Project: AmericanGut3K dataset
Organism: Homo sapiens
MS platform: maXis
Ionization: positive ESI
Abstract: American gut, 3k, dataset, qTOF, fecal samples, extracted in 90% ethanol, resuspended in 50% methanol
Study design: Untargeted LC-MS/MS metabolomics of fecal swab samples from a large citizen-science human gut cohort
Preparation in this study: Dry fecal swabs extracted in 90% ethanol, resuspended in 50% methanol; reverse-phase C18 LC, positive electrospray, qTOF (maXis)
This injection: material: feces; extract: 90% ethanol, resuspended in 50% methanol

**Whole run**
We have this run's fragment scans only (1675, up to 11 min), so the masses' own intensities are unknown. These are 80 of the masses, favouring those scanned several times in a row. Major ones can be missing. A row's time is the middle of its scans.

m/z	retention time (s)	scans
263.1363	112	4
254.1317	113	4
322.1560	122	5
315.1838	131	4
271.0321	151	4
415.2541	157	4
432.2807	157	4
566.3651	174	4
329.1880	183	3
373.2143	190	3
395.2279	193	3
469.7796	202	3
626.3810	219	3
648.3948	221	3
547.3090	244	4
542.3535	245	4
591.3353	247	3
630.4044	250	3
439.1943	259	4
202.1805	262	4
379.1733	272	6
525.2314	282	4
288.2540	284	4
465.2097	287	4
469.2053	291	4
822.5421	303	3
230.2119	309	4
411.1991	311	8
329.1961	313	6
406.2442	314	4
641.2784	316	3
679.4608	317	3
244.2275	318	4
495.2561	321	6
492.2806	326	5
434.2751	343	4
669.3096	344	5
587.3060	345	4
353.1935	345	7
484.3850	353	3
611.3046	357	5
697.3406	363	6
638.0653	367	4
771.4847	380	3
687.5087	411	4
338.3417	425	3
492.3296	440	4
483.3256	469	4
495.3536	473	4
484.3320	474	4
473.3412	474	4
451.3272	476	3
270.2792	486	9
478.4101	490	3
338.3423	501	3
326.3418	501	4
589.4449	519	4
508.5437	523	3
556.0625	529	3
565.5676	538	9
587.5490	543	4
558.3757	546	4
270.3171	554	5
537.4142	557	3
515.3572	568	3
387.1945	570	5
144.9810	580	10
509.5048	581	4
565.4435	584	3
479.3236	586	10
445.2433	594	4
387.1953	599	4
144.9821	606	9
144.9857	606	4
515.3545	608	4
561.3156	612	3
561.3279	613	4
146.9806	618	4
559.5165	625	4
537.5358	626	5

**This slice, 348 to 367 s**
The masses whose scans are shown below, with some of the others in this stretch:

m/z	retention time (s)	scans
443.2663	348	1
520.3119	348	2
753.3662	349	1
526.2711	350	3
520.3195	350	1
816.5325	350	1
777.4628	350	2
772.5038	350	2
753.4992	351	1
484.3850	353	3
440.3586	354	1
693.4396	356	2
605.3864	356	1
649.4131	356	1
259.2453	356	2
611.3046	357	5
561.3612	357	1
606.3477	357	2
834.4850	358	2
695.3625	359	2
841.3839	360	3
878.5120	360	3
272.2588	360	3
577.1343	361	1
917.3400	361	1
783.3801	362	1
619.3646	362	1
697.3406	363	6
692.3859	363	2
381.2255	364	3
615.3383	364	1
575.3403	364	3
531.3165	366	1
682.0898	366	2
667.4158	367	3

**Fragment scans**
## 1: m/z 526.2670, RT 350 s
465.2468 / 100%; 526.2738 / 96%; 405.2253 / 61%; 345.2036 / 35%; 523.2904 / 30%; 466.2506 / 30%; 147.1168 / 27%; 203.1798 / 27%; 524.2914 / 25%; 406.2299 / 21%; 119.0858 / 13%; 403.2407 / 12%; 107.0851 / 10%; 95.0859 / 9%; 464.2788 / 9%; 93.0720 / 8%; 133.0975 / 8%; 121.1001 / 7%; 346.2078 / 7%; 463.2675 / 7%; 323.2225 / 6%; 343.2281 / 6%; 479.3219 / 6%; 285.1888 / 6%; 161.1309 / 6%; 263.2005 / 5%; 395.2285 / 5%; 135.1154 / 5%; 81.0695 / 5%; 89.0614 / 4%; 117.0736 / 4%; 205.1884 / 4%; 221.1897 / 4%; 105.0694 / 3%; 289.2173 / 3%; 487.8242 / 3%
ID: Small ions: 147.1168 C11H15+, 121.1001 C9H13+, 119.0858 C9H11+, 107.0851 C8H11+, 95.0859 C7H11+. Formula: undetermined. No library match.

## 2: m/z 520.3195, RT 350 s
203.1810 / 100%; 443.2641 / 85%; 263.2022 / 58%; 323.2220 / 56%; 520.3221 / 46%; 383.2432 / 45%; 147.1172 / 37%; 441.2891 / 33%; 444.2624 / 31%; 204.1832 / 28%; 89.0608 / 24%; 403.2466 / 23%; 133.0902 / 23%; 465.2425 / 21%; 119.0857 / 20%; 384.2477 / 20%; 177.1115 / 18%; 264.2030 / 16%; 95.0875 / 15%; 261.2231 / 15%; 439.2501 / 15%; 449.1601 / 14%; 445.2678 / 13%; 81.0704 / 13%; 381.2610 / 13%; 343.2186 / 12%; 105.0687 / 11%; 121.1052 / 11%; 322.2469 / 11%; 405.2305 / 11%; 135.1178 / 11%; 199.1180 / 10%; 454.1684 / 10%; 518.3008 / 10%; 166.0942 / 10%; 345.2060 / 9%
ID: Small ions: 147.1172 C11H15+, 119.0857 C9H11+, 81.0704 C6H9+. Formula: undetermined. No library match.

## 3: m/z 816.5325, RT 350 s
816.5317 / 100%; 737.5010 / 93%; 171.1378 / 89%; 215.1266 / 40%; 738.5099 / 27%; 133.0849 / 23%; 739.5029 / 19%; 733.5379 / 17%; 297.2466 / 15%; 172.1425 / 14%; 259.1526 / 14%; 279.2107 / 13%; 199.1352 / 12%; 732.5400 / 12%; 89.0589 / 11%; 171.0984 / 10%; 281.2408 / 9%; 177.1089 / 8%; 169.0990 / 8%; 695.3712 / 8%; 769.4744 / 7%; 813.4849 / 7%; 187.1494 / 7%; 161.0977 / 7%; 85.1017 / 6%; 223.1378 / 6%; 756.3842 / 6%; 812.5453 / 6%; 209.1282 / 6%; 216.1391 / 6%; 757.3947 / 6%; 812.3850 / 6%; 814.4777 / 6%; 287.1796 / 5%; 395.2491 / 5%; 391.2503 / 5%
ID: Ion C39H78NO16+, likely [M+NH4]+ of C39H74O16; structure open. A better scan would help confirm this.

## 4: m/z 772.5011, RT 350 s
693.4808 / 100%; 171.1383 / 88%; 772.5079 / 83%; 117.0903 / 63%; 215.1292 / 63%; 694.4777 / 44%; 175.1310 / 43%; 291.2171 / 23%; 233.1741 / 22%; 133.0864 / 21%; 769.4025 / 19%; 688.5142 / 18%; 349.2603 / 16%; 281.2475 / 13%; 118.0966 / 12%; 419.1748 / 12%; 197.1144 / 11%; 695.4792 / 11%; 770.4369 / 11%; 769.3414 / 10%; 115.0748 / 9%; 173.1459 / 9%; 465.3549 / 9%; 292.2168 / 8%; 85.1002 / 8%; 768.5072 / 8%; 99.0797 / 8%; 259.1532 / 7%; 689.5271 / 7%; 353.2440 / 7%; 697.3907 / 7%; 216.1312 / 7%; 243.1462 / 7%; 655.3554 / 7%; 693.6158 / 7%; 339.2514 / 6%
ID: Tentative composition C37H74NO15+. A better scan would help confirm this.

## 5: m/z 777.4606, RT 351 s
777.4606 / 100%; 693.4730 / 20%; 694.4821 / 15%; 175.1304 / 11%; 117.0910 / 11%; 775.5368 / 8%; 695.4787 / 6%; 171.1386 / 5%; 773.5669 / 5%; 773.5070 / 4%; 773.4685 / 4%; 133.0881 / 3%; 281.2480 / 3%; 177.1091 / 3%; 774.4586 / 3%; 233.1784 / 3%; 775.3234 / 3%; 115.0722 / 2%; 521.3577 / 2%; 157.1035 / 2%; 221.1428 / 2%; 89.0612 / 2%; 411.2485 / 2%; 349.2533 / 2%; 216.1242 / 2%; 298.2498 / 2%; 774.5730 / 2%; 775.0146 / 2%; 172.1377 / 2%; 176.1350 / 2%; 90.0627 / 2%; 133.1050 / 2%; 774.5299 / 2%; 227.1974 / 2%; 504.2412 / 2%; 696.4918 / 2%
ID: Tentative composition C37H70NaO15+. This ion alone may not settle the call.

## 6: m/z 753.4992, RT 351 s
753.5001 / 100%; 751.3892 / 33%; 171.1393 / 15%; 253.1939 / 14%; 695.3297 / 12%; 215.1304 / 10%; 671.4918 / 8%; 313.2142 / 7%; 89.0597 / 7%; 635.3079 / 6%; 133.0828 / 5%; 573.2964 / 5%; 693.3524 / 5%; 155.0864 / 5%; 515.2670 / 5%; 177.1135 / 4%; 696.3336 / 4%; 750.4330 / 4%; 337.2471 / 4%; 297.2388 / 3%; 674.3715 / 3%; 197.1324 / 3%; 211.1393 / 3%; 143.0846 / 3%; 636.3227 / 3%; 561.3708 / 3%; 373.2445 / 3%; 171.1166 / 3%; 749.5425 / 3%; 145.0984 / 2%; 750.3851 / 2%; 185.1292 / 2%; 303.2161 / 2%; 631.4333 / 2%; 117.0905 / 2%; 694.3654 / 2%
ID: Tentative composition C36H74NaO14+. This ion alone may not settle the call.

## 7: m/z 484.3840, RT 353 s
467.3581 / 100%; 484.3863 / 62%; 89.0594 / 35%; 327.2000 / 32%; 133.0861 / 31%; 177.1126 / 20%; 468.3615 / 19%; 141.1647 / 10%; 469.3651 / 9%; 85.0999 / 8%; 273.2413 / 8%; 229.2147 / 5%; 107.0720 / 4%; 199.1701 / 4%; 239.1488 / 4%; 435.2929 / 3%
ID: Neutral losses: NH3 to 467.3581. Assigned product ions: 467.3581 C24H51O8+, 327.2000 C14H31O8+, 229.2147 C14H29O2+, 89.0594 C4H9O2+. Tentatively CCCCCCCCCCOCCOCCOCCOCCOCCOCCOCCO or a related isomer (C24H50O8, [M+NH4]+).

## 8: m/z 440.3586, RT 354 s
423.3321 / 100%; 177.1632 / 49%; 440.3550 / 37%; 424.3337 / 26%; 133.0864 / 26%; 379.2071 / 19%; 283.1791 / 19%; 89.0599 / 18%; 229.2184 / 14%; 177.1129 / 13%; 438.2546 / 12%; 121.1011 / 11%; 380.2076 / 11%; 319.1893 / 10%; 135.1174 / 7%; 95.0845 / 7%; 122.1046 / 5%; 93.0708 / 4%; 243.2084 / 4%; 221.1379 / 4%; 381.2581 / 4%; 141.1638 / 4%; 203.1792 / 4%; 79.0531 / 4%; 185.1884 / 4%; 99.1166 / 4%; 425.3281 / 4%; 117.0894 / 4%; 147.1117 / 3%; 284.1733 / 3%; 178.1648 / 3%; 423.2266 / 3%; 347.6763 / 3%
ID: Neutral losses: NH3 to 423.3321. Tentative composition C22H50NO7+. A better scan would help confirm this.
Possible structures for C22H46O7 [M+NH4]+ (probability):
24% CCCCCCCCCCOCCOCCOCCOCCOCCOCCO
4% CCCCCCC(CCC)OCCOCCOCCOCCOCCOCCO
72% none of these

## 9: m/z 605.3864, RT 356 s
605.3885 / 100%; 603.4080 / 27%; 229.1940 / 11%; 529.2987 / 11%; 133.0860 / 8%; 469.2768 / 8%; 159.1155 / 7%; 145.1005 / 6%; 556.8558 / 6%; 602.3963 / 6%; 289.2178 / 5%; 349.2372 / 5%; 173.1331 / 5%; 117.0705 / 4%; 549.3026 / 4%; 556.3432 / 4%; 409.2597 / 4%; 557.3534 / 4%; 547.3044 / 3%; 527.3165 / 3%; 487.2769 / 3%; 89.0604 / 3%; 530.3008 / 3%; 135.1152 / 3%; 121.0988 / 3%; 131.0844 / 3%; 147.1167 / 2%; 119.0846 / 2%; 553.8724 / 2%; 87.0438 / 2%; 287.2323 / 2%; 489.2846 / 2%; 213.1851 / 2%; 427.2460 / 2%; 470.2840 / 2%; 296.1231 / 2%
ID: Ion formula C29H58NaO11+; adduct and structure open. This ion alone may not settle the call.

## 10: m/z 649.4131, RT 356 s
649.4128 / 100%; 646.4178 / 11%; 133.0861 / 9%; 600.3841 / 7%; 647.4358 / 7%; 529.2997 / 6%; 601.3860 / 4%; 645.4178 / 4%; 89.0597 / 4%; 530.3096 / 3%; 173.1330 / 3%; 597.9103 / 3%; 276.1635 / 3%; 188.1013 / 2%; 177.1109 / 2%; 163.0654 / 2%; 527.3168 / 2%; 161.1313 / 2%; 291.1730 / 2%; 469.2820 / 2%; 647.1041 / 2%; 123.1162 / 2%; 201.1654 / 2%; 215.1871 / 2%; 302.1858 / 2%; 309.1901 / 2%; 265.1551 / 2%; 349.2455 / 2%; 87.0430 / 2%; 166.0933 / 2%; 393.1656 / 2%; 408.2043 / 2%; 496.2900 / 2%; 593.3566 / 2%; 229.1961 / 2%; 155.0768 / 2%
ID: Ion formula C31H62NaO12+; adduct and structure open. This ion alone may not settle the call.

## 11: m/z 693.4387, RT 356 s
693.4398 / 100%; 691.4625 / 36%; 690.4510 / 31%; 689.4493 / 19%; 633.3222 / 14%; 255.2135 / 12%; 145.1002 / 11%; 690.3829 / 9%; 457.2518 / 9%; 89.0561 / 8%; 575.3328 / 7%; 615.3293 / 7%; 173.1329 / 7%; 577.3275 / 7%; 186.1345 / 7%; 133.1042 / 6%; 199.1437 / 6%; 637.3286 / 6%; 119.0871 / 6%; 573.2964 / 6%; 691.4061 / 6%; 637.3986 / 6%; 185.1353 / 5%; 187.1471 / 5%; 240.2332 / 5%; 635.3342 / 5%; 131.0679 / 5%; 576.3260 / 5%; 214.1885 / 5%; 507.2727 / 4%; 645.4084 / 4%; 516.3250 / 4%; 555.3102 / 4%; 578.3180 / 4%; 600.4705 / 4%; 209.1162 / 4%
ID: Small ions: 173.1329 C13H17+, 145.1002 C11H13+. Formula: undetermined. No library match.

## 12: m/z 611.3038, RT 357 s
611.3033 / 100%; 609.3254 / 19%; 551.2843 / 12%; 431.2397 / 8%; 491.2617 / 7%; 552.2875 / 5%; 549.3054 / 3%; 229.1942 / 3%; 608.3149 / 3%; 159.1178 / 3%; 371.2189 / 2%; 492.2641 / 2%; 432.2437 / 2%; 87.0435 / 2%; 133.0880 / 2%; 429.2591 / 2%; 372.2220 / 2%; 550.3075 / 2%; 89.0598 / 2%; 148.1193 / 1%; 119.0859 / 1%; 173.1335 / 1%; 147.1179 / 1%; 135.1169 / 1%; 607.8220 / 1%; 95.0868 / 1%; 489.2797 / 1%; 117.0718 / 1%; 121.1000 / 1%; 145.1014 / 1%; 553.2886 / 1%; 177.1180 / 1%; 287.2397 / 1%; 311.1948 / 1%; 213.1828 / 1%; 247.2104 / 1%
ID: Neutral losses: C2H4O2 to 551.2843, C6H12O6 to 431.2397. Tentative composition C29H48NaO12+. A better scan would help confirm this.

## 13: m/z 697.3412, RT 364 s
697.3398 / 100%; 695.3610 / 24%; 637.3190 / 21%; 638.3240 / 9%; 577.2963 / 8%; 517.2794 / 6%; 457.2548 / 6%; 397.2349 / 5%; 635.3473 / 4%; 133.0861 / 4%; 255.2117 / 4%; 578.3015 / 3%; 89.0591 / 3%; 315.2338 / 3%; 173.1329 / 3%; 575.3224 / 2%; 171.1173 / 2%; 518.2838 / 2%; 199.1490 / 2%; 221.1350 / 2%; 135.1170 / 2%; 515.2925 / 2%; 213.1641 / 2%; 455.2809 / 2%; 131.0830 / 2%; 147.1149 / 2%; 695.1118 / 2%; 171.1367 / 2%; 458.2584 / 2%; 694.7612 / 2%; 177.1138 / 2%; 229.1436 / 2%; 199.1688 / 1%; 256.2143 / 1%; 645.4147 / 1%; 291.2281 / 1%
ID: Neutral losses: C2H4O2 to 637.3190, C6H12O6 to 517.2794. Tentative composition C33H54NaO14+. A better scan would help confirm this.

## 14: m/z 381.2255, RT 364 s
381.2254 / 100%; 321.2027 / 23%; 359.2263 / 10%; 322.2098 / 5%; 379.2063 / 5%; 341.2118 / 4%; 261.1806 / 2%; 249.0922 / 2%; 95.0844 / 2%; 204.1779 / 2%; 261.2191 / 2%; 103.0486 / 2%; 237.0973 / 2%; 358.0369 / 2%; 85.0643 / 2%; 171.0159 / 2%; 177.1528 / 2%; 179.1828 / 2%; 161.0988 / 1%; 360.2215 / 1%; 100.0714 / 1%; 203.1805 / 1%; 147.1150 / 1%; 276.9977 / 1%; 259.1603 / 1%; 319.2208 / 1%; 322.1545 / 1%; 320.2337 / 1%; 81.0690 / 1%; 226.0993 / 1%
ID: Neutral losses: C2H4O2 to 321.2027. Tentative composition C19H34NaO6+. A better scan would help confirm this.

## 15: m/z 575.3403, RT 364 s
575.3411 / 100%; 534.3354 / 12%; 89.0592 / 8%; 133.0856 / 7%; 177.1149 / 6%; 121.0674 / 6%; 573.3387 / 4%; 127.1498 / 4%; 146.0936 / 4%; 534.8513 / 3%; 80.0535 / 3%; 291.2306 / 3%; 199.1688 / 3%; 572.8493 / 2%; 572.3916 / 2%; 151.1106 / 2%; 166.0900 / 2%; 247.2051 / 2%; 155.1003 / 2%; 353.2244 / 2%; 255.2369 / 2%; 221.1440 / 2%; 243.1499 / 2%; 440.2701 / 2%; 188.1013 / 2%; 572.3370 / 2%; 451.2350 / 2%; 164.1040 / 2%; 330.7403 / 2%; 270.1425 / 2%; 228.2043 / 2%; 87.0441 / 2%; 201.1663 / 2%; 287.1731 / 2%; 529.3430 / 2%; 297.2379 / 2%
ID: Tentative composition C29H51O11+. A better scan would help confirm this.

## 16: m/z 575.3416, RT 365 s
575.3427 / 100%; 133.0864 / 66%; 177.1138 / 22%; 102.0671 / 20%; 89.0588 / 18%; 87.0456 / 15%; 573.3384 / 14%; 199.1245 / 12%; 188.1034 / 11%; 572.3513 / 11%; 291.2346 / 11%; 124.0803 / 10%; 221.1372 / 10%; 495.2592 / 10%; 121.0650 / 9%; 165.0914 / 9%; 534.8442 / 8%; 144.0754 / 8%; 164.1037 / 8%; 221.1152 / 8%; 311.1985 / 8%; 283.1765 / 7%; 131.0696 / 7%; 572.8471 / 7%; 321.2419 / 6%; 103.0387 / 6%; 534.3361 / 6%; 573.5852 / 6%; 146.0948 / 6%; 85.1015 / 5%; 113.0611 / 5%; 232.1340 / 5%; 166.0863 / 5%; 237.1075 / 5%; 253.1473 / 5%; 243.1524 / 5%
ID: Tentative composition C29H51O11+. A better scan would help confirm this.
Possible structures for C29H50O11 [M+H]+ (probability):
11% CCCCOCCOCCOCCOCCOCCOCCOCCOCCOCCOc1ccc(C=O)cc1
5% C=CCOCCOCCOCCOCCOCCOCCOCCOCCOCCOCCOc1ccccc1
3% CC(C)(C)OC(=O)CCOCCOCCOCCOCCOCCOCCOCCOCCOc1ccccc1
81% none of these

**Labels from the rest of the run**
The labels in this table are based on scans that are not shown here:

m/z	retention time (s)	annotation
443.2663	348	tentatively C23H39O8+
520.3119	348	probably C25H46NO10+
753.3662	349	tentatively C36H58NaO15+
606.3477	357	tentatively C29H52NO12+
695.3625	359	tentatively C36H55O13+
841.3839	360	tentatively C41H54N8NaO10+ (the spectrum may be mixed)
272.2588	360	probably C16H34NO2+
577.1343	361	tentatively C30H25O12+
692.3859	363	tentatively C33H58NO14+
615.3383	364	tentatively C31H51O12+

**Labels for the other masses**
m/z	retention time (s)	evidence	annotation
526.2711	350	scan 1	unlabelled
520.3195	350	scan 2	unlabelled
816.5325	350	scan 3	probably C39H74O16 [M+NH4]+
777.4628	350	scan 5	tentatively C37H70NaO15+
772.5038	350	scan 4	tentatively C37H74NO15+
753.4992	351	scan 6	tentatively C36H74NaO14+
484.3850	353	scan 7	tentatively CCCCCCCCCCOCCOCCOCCOCCOCCOCCOCCO or an isomer, C24H50O8 [M+NH4]+, usually a lab contaminant
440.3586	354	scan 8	tentatively C22H50NO7+
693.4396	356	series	probably a PEG-type polymer or detergent, one of a series with steps of C2H4O
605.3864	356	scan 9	probably C29H58NaO11+, in a PEG-type series, so probably a contaminant
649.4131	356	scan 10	probably C31H62NaO12+, in a PEG-type series, so probably a contaminant
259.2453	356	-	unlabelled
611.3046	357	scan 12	tentatively C29H48NaO12+
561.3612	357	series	probably a PEG-type polymer or detergent, one of a series with steps of C2H4O
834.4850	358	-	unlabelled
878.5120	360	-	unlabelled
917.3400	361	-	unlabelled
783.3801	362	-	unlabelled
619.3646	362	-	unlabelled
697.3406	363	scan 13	tentatively C33H54NaO14+
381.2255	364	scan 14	tentatively C19H34NaO6+
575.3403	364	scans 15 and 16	tentatively C29H51O11+
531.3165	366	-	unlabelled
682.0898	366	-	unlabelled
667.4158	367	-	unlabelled